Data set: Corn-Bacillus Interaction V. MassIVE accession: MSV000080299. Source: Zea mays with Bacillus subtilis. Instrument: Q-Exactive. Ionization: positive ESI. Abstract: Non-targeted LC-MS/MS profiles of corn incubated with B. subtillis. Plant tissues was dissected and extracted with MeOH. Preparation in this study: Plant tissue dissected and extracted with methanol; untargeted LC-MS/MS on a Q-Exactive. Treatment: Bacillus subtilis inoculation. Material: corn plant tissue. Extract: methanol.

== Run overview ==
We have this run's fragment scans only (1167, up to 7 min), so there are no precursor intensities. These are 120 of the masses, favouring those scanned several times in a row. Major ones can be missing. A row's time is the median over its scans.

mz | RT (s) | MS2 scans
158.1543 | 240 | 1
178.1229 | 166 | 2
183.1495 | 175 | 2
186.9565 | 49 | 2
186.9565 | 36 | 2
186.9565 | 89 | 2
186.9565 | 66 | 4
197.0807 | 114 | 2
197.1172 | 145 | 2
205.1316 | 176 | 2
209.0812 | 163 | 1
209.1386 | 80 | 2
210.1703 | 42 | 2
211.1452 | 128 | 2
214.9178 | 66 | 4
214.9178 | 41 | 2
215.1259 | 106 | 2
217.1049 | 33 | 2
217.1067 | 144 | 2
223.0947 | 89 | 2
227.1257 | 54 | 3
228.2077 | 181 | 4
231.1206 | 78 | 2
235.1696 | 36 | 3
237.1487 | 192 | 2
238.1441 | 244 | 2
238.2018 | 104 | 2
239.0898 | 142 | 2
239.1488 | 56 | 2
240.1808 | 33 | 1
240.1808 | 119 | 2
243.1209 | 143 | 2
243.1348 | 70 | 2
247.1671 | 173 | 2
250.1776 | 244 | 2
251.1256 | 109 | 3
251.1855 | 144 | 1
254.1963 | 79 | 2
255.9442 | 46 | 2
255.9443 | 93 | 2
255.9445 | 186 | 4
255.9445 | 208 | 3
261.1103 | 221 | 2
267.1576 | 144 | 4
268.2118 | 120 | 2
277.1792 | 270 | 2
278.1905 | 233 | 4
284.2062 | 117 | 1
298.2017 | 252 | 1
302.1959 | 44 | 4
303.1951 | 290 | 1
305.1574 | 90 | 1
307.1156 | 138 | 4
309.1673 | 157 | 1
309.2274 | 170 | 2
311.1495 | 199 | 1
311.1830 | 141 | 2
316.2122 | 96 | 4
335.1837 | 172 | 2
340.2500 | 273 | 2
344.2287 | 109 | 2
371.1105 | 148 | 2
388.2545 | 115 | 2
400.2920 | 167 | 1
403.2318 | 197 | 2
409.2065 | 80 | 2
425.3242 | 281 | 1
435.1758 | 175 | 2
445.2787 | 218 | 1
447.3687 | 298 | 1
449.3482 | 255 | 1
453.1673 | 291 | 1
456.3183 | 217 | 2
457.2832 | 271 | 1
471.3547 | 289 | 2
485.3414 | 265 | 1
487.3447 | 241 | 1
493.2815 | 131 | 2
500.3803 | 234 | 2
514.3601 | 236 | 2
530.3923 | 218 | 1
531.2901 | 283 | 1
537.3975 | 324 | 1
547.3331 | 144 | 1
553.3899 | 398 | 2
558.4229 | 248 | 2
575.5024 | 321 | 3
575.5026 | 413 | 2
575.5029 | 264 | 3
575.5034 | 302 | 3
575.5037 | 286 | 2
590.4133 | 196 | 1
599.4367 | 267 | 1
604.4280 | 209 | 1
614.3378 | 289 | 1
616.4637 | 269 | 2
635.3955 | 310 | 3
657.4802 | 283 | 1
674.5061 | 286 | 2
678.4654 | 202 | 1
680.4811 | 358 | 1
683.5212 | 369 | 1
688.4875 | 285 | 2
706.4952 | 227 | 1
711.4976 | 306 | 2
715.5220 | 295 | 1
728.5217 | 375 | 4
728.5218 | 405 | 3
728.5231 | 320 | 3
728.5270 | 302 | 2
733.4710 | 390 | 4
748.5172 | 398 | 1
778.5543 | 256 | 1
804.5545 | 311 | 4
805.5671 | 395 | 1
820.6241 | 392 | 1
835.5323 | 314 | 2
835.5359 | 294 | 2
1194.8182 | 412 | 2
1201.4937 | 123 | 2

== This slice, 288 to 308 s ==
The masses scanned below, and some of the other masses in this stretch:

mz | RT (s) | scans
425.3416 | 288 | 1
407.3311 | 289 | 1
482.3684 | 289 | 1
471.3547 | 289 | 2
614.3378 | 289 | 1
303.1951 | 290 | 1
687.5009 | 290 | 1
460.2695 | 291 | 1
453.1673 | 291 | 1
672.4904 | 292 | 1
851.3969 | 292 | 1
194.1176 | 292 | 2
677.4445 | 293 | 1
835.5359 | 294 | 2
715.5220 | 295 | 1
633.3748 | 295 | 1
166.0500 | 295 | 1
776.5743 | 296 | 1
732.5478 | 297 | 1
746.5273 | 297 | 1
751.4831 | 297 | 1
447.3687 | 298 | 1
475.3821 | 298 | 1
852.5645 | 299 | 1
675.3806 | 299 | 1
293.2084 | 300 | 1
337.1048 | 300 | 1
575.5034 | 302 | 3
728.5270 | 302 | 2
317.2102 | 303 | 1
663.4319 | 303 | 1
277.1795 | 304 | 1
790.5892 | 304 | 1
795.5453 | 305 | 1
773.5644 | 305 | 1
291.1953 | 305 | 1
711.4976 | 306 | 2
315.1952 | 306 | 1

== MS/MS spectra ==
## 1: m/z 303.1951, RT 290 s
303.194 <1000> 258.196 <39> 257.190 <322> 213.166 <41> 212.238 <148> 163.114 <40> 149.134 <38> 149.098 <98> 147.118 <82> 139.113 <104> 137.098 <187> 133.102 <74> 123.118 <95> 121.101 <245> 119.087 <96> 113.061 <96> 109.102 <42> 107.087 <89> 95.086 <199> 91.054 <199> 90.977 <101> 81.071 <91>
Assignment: Ion formula probably C19H27O3+.
Peaks: 81.071 = C6H9+ | 91.054 = C7H7+ | 95.086 = C7H11+ | 107.087 = C8H11+ | 109.102 = C8H13+ | 119.087 = C9H11+ | 121.101 = C9H13+ | 133.102 = C10H13+ | 147.118 = C11H15+ | 257.190 = C18H25O+ | 303.194 = C19H27O3+ (precursor)

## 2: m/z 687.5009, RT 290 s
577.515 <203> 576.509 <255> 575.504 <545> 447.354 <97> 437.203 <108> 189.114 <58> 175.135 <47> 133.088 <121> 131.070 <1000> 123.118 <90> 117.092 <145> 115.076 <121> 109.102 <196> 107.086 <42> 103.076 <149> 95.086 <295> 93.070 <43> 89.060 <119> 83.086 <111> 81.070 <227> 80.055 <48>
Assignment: C38H72O8P+; most likely C38H71O8P as [M+H]+. No structure assigned. A better scan would help confirm this.
Peaks: 81.070 = C6H9+ | 83.086 = C6H11+ | 93.070 = C7H9+ | 95.086 = C7H11+ | 103.076 = C5H11O2+ | 107.086 = C8H11+ | 109.102 = C8H13+ | 115.076 = C6H11O2+ | 123.118 = C9H15+ | 131.070 = C6H11O3+ | 575.504 = C37H67O4+
Chance of each structure for C38H71O8P [M+H]+: CCCCCC=CCC=CCCCCCCCC(=O)OC(COC(=O)CCCCCCCCCCCCCCC)COP(=O)(O)OC (13%) | CCCCCC=CCC=CCCCCCCCCCC(=O)OC(COC(=O)CCCCCCCCCCCCC)COP(=O)(O)OC (5%) | CCCCCCC=CCC=CCCCCCCCCCC(=O)OC(COC(=O)CCCCCCCCCCCC)COP(=O)(O)OC (5%) | CCCCCC=CCC=CCCCCCCCCCCCC(=O)OC(COC(=O)CCCCCCCCCCC)COP(=O)(O)OC (3%) | not listed (74%)

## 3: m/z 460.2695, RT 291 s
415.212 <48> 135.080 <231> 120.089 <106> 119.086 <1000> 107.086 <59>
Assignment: Ion formula probably C26H38NO6+. A better scan would help confirm this.
Peaks: 107.086 = C8H11+ | 119.086 = C9H11+ | 135.080 = C9H11O+ | 415.212 = C24H31O6+

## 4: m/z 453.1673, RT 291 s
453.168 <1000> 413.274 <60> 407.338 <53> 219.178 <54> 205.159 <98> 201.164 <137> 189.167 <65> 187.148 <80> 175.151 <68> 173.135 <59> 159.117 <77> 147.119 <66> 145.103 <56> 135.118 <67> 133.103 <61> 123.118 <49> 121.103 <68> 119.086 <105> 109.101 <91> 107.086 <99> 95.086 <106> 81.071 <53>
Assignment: Low-mass fragments fit 159.117 C12H15+, 119.086 C9H11+, 109.101 C8H13+, 107.086 C8H11+, 95.086 C7H11+, 81.071 C6H9+. Formula: undetermined. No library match.

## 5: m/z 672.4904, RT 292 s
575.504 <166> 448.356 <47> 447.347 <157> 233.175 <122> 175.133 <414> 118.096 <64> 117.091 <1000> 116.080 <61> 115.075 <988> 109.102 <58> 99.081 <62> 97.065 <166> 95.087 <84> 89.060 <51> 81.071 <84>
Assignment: C33H70NO12+; most likely C33H66O12 as [M+NH4]+. No structure assigned.
Peaks: 81.071 = C6H9+ | 89.060 = C4H9O2+ | 95.087 = C7H11+ | 97.065 = C6H9O+ | 99.081 = C6H11O+ | 109.102 = C8H13+ | 115.075 = C6H11O2+ | 117.091 = C6H13O2+ | 175.133 = C9H19O3+ | 233.175 = C12H25O4+
Chance of each structure for C33H66O12 [M+NH4]+: CC(O)COC(C)COC(C)COC(C)COC(C)COC(C)COC(C)COC(C)COC(C)COC(C)COCC1CO1 (in silico) (13%) | not listed (87%)

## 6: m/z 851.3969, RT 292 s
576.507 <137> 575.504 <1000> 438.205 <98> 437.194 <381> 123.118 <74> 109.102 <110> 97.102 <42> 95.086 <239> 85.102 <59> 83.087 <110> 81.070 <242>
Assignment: Ion formula probably C48H60NaO12+. Some main peaks are unassigned, so the spectrum may be mixed.

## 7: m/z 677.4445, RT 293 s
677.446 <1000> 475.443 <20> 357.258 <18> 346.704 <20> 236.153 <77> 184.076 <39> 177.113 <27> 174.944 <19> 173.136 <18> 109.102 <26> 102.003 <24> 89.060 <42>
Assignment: Comes out with scan 5, and together they fit one molecule, C33H66O12, as [M+NH4]+ there and [M+Na]+ here. From this scan alone: Low-mass fragments fit 109.102 C8H13+, 89.060 C4H9O2+. Formula: undetermined. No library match.

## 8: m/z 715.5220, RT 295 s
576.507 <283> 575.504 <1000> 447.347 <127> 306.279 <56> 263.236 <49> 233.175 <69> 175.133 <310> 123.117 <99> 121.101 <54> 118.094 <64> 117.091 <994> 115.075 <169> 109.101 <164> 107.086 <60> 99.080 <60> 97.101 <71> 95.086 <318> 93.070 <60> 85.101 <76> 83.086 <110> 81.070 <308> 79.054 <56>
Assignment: Ion formula C36H75O13+; adduct and structure open. A better scan would help confirm this.
Peaks: 79.054 = C6H7+ | 81.070 = C6H9+ | 83.086 = C6H11+ | 85.101 = C6H13+ | 93.070 = C7H9+ | 95.086 = C7H11+ | 97.101 = C7H13+ | 99.080 = C6H11O+ | 107.086 = C8H11+ | 109.101 = C8H13+ | 115.075 = C6H11O2+ | 117.091 = C6H13O2+ | 121.101 = C9H13+ | 123.117 = C9H15+ | 175.133 = C9H19O3+ | 233.175 = C12H25O4+ | 263.236 = C18H31O+

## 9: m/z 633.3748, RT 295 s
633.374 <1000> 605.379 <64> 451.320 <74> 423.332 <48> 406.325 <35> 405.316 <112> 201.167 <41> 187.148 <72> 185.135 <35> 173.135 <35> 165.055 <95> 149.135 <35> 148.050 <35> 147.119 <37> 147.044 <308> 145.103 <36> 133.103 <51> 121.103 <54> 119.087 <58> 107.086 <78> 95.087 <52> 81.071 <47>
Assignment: Ion formula probably C39H53O7+. A better scan would help confirm this.
Peaks: 81.071 = C6H9+ | 95.087 = C7H11+ | 107.086 = C8H11+ | 119.087 = C9H11+ | 147.044 = C9H7O2+ | 165.055 = C9H9O3+ | 187.148 = C14H19+ | 405.316 = C29H41O+ | 451.320 = C30H43O3+ | 633.374 = C39H53O7+ (precursor)

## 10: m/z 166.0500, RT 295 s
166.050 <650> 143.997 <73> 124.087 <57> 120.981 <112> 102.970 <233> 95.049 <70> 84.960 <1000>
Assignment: Probably not a sample metabolite as such: calcium adduct ion, CaC2H12N3O3+.

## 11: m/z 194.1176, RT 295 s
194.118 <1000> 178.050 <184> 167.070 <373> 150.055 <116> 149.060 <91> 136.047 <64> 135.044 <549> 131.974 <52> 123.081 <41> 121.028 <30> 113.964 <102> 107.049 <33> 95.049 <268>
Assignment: C11H16NO2+; most likely C11H15NO2 as [M+H]+. No structure assigned.
Peaks: 95.049 = C6H7O+ | 107.049 = C7H7O+ | 121.028 = C7H5O2+ | 123.081 = C8H11O+ | 135.044 = C8H7O2+ | 149.060 = C9H9O2+ | 150.055 = C8H8NO2+ | 194.118 = C11H16NO2+ (precursor)

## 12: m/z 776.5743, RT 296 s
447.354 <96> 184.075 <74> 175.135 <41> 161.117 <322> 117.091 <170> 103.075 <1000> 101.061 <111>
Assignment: C38H82NO14+; most likely C38H78O14 as [M+NH4]+. No structure assigned.
Peaks: 101.061 = C5H9O2+ | 103.075 = C5H11O2+ | 117.091 = C6H13O2+ | 161.117 = C8H17O3+ | 184.075 = C12H10NO+
Chance of each structure for C38H78O14 [M+NH4]+: CC(O)COC(C)COC(C)COC(C)COC(C)COC(C)COC(C)COC(C)COC(C)COC(C)COC(C)COC(C)COCCO (in silico) (6%) | CCOCC(O)COC(C)COC(C)COC(C)COC(C)COC(C)COC(C)COC(C)COC(C)COC(C)COC(C)COC(C)CO (6%) | CC(CO)OCC(C)OCC(C)OCC(C)OCC(C)OCC(C)OCC(C)OCC(C)OCC(C)OCC(C)OCC(C)OCC(C)OCCO (in silico) (5%) | not listed (83%)

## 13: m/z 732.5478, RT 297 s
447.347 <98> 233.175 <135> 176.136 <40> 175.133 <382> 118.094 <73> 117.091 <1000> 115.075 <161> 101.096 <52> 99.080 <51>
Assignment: Tentatively PPG (12), CC(O)COC(C)COC(C)COC(C)COC(C)COC(C)COC(C)COC(C)COC(C)COC(C)COC(C)COC(C)CO (C36H74O13, [M+NH4]+).
Peaks: 99.080 = C6H11O+ | 101.096 = C6H13O+ | 115.075 = C6H11O2+ | 117.091 = C6H13O2+ | 175.133 = C9H19O3+ | 233.175 = C12H25O4+
Chance of each structure for C36H74O13 [M+NH4]+: PPG (12), CC(O)COC(C)COC(C)COC(C)COC(C)COC(C)COC(C)COC(C)COC(C)COC(C)COC(C)COC(C)CO (69%) | OCCCOCCCOCCCOCCCOCCCOCCCOCCCOCCCOCCCOCCCOCCCOCCCO (5%) | not listed (26%)

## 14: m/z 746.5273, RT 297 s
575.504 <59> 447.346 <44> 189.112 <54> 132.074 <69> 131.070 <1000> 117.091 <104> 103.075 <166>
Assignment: C36H76NO14+; most likely C36H72O14 as [M+NH4]+. No structure assigned.
Peaks: 103.075 = C5H11O2+ | 117.091 = C6H13O2+ | 131.070 = C6H11O3+ | 189.112 = C9H17O4+
Chance of each structure for C36H72O14 [M+NH4]+: CC(O)COC(C)COC(C)COC(C)COC(C)COC(C)COC(C)COC(C)COC(C)COC(C)COC(C)COC(C)C(=O)O (in silico) (10%) | CC(O)COC(C)COC(C)COC(C)COC(C)COC(C)COC(C)COC(C)COC(C)COC(C)COC(C)COCCC(=O)O (5%) | not listed (85%)

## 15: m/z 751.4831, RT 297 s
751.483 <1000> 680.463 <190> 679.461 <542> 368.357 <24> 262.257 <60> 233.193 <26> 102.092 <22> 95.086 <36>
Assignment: Comes out with scan 14, and the two masses fit one molecule, C36H72O14, as [M+NH4]+ there and [M+Na]+ here. So this ion is probably C36H72NaO14+.
Peaks: 95.086 = C7H11+ | 751.483 = C36H72NaO14+ (precursor)

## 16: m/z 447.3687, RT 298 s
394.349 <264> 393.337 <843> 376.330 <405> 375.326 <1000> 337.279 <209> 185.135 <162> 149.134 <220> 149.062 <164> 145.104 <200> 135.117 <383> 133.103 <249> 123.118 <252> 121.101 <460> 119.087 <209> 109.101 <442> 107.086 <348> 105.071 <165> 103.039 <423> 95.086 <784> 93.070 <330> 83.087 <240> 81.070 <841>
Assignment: C25H51O6+; most likely C25H50O6 as [M+H]+. No structure assigned.
Peaks: 81.070 = C6H9+ | 83.087 = C6H11+ | 93.070 = C7H9+ | 95.086 = C7H11+ | 103.039 = C4H7O3+ | 105.071 = C8H9+ | 107.086 = C8H11+ | 109.101 = C8H13+ | 121.101 = C9H13+ | 135.117 = C10H15+ | 375.326 = C25H43O2+ | 393.337 = C25H45O3+

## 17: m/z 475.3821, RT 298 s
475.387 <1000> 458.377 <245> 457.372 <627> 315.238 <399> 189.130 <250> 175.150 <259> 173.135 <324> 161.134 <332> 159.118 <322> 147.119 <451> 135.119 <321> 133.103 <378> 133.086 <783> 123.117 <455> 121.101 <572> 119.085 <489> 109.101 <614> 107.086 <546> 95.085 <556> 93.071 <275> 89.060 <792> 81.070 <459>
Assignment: Mass differences fit H2O to 457.372. Low-mass fragments fit 123.117 C9H15+, 121.101 C9H13+, 119.085 C9H11+, 109.101 C8H13+, 107.086 C8H11+, 95.085 C7H11+, 93.071 C7H9+, 89.060 C4H9O2+, 81.070 C6H9+. Formula: undetermined. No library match.

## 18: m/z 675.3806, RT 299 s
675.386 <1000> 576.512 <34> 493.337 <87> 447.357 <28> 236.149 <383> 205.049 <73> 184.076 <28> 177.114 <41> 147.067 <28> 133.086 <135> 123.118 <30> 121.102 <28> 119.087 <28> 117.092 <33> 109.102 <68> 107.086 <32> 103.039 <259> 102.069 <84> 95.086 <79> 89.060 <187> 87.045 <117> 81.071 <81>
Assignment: Low-mass fragments fit 123.118 C9H15+, 121.102 C9H13+, 119.087 C9H11+, 117.092 C6H13O2+, 109.102 C8H13+, 107.086 C8H11+, 103.039 C4H7O3+, 95.086 C7H11+, 89.060 C4H9O2+, 87.045 C4H7O2+, 81.071 C6H9+. Formula: undetermined. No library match.

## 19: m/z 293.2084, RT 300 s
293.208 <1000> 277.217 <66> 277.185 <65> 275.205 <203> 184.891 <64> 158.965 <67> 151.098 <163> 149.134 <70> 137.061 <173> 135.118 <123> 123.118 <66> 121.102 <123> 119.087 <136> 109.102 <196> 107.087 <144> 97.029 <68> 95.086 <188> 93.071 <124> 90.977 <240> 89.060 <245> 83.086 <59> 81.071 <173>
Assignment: Ion formula probably C16H30NaO3+. Possibly formed in the source.
Peaks: 81.071 = C6H9+ | 83.086 = C6H11+ | 93.071 = C7H9+ | 95.086 = C7H11+ | 97.029 = C5H5O2+ | 107.087 = C8H11+ | 109.102 = C8H13+ | 121.102 = C9H13+ | 123.118 = C9H15+ | 135.118 = C10H15+ | 293.208 = C16H30NaO3+ (precursor)

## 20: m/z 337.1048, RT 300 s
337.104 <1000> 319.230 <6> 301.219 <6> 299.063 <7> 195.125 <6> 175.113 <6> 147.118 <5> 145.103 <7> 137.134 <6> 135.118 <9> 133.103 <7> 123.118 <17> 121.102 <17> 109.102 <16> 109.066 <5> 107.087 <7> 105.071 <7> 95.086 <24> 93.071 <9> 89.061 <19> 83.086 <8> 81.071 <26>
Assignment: C18H18NaO5+; most likely C18H18O5 as [M+Na]+. No structure assigned.
Peaks: 81.071 = C6H9+ | 83.086 = C6H11+ | 93.071 = C7H9+ | 95.086 = C7H11+ | 105.071 = C8H9+ | 107.087 = C8H11+ | 109.066 = C7H9O+ | 109.102 = C8H13+ | 121.102 = C9H13+ | 135.118 = C10H15+ | 337.104 = C18H18NaO5+ (precursor)

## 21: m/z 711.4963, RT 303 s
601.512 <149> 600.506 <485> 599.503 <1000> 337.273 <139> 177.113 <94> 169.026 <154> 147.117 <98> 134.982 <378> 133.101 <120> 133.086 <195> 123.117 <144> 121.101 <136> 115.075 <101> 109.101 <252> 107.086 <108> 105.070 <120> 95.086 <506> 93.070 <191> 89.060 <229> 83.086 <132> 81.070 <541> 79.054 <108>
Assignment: [M+H]+ of C40H71O8P; probably CCCCCC=CCC=CCCCCCCCC(=O)OCC(COP(=O)(O)OC)OC(=O)CCCCCCCC=CCC=CCCCCC or a near isomer.
Peaks: 79.054 = C6H7+ | 81.070 = C6H9+ | 83.086 = C6H11+ | 93.070 = C7H9+ | 95.086 = C7H11+ | 105.070 = C8H9+ | 107.086 = C8H11+ | 109.101 = C8H13+ | 115.075 = C6H11O2+ | 121.101 = C9H13+ | 123.117 = C9H15+ | 133.101 = C10H13+ | 147.117 = C11H15+ | 169.026 = C4H10O5P+ | 337.273 = C21H37O3+ | 599.503 = C39H67O4+
Chance of each structure for C40H71O8P [M+H]+: CCCCCC=CCC=CCCCCCCCC(=O)OCC(COP(=O)(O)OC)OC(=O)CCCCCCCC=CCC=CCCCCC (22%) | not listed (78%)

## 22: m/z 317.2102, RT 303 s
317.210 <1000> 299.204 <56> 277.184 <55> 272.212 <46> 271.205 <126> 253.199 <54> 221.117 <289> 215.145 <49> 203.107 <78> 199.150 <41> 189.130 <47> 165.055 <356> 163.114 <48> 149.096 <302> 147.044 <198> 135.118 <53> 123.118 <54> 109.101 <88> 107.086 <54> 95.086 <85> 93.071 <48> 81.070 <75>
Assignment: Ion formula probably C20H29O3+.
Peaks: 81.070 = C6H9+ | 93.071 = C7H9+ | 95.086 = C7H11+ | 107.086 = C8H11+ | 109.101 = C8H13+ | 147.044 = C9H7O2+ | 149.096 = C10H13O+ | 165.055 = C9H9O3+ | 203.107 = C13H15O2+ | 221.117 = C13H17O3+ | 271.205 = C19H27O+ | 317.210 = C20H29O3+ (precursor)

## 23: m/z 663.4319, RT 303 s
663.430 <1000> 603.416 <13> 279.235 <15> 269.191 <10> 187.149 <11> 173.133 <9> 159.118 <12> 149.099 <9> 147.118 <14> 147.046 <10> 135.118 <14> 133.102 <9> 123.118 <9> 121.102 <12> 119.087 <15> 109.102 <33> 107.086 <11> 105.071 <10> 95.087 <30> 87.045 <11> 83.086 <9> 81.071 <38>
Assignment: Ion formula probably C34H63O12+.
Peaks: 81.071 = C6H9+ | 83.086 = C6H11+ | 87.045 = C4H7O2+ | 95.087 = C7H11+ | 105.071 = C8H9+ | 107.086 = C8H11+ | 109.102 = C8H13+ | 119.087 = C9H11+ | 121.102 = C9H13+ | 123.118 = C9H15+ | 133.102 = C10H13+ | 135.118 = C10H15+ | 147.118 = C11H15+ | 173.133 = C13H17+ | 187.149 = C14H19+ | 269.191 = C19H25O+ | 663.430 = C34H63O12+ (precursor)
Chance of each structure for C34H62O12 [M+H]+: CCCCCCCCC=CCCCCCCCCCCCC(=O)OCC1(OC2OC(CO)C(O)C(O)C2O)OC(CO)C(O)C1O (21%) | not listed (79%)

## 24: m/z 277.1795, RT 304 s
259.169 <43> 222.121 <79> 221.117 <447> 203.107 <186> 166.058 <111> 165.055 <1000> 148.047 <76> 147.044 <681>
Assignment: Tentatively 3,5-Di-tert-butyl-4-hydroxycinnamic acid, (E)-, CC(C)(C)c1cc(C=CC(=O)O)cc(C(C)(C)C)c1O (C17H24O3, [M+H]+).
Peaks: 147.044 = C9H7O2+ | 165.055 = C9H9O3+ | 203.107 = C13H15O2+ | 221.117 = C13H17O3+ | 259.169 = C17H23O2+
Chance of each structure for C17H24O3 [M+H]+: 3,5-Di-tert-butyl-4-hydroxycinnamic acid, (E)-, CC(C)(C)c1cc(C=CC(=O)O)cc(C(C)(C)C)c1O (70%) | 6,8-ditert-butyl-2-hydroxy-2,3-dihydrochromen-4-one, CC(C)(C)c1cc2c(c(C(C)(C)C)c1)OC(O)CC2=O (4%) | not listed (26%)

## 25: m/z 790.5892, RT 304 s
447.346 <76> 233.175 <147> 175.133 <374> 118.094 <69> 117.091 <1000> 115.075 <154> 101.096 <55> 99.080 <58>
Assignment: Likely CC(O)COC(C)COC(C)COC(C)COC(C)COC(C)COC(C)COC(C)COC(C)COC(C)COC(C)COC(C)COC(C)CO (C39H80O14, [M+NH4]+).
Peaks: 99.080 = C6H11O+ | 101.096 = C6H13O+ | 115.075 = C6H11O2+ | 117.091 = C6H13O2+ | 175.133 = C9H19O3+ | 233.175 = C12H25O4+
Chance of each structure for C39H80O14 [M+NH4]+: CC(O)COC(C)COC(C)COC(C)COC(C)COC(C)COC(C)COC(C)COC(C)COC(C)COC(C)COC(C)COC(C)CO (76%) | not listed (24%)

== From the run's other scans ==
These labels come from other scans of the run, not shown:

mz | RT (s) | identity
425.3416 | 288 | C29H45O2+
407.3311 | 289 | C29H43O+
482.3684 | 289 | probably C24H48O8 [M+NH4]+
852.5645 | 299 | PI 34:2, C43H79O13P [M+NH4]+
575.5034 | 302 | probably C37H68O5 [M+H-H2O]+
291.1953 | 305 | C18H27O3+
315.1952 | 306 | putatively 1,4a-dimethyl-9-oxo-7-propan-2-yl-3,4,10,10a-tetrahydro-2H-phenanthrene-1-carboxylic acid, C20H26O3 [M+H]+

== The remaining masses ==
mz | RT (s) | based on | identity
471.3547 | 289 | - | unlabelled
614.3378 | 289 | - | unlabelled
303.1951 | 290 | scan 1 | tentatively C19H27O3+
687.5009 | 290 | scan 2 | probably C38H71O8P [M+H]+
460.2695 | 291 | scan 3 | tentatively C26H38NO6+
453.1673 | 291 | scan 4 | unlabelled
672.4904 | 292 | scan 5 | probably C33H66O12 [M+NH4]+
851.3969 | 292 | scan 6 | tentatively C48H60NaO12+ (the spectrum may be mixed)
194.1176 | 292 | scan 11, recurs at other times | probably C11H15NO2 [M+H]+ (perhaps background, or a peak's tail)
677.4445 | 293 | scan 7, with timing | probably [M+Na]+ of the molecule that gives 672.4904 (C33H66O12)
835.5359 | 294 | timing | probably [M+H]+ of the molecule that gives 852.5645 (PI 34:2)
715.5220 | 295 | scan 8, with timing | probably [M+H]+ of the molecule that gives 732.5478 (tentatively PPG (12)), usually a lab contaminant
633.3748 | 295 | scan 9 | tentatively C39H53O7+
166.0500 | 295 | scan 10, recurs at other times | probably a calcium adduct ion (perhaps background, or a peak's tail)
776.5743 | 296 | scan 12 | probably C38H78O14 [M+NH4]+
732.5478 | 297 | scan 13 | tentatively PPG (12), C36H74O13 [M+NH4]+, usually a lab contaminant
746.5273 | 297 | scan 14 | probably C36H72O14 [M+NH4]+
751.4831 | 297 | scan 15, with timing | probably [M+Na]+ of the molecule that gives 746.5273 (C36H72O14)
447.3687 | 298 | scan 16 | probably C25H50O6 [M+H]+
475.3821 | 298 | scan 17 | unlabelled
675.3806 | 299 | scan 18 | unlabelled
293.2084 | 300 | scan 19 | tentatively C16H30NaO3+
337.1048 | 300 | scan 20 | probably C18H18O5 [M+Na]+
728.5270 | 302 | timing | probably [M+NH4]+ of the molecule that gives 711.4976 (C40H71O8P)
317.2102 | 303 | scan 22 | tentatively C20H29O3+
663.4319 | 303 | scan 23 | tentatively C34H63O12+
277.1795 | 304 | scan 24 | tentatively 3,5-Di-tert-butyl-4-hydroxycinnamic acid, (E)-, C17H24O3 [M+H]+, usually a lab contaminant
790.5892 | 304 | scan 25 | likely CC(O)COC(C)COC(C)COC(C)COC(C)COC(C)COC(C)COC(C)COC(C)COC(C)COC(C)COC(C)COC(C)CO, C39H80O14 [M+NH4]+, usually a lab contaminant
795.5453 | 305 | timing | probably [M+Na]+ of the molecule that gives 790.5892 (C39H80O14), usually a lab contaminant
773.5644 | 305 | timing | probably [M+H]+ of the molecule that gives 790.5892 (C39H80O14), usually a lab contaminant
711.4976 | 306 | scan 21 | likely CCCCCC=CCC=CCCCCCCCC(=O)OCC(COP(=O)(O)OC)OC(=O)CCCCCCCC=CCC=CCCCCC or an isomer, C40H71O8P [M+H]+

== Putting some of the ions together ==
- At 292 s, 2 masses probably come from one molecule, C33H66O12: 672.4904 [M+NH4]+ and 677.4445 [M+Na]+.
- At 297 s, 2 masses probably come from one molecule, tentatively PPG (12) (C36H74O13), usually a lab contaminant: 732.5478 [M+NH4]+ and 715.5220 [M+H]+.
- At 297 s, 2 masses probably come from one molecule, C36H72O14: 746.5273 [M+NH4]+ and 751.4831 [M+Na]+.
- At 299 s, 2 masses probably come from one molecule, PI 34:2 (C43H79O13P): 852.5645 [M+NH4]+ and 835.5359 [M+H]+.
- At 304 s, 3 masses probably come from one molecule, likely CC(O)COC(C)COC(C)COC(C)COC(C)COC(C)COC(C)COC(C)COC(C)COC(C)COC(C)COC(C)COC(C)CO (C39H80O14), usually a lab contaminant: 790.5892 [M+NH4]+, 773.5644 [M+H]+ and 795.5453 [M+Na]+.
- At 306 s, 2 masses probably come from one molecule, likely CCCCCC=CCC=CCCCCCCCC(=O)OCC(COP(=O)(O)OC)OC(=O)CCCCCCCC=CCC=CCCCCC or an isomer (C40H71O8P): 711.4976 [M+H]+ and 728.5270 [M+NH4]+.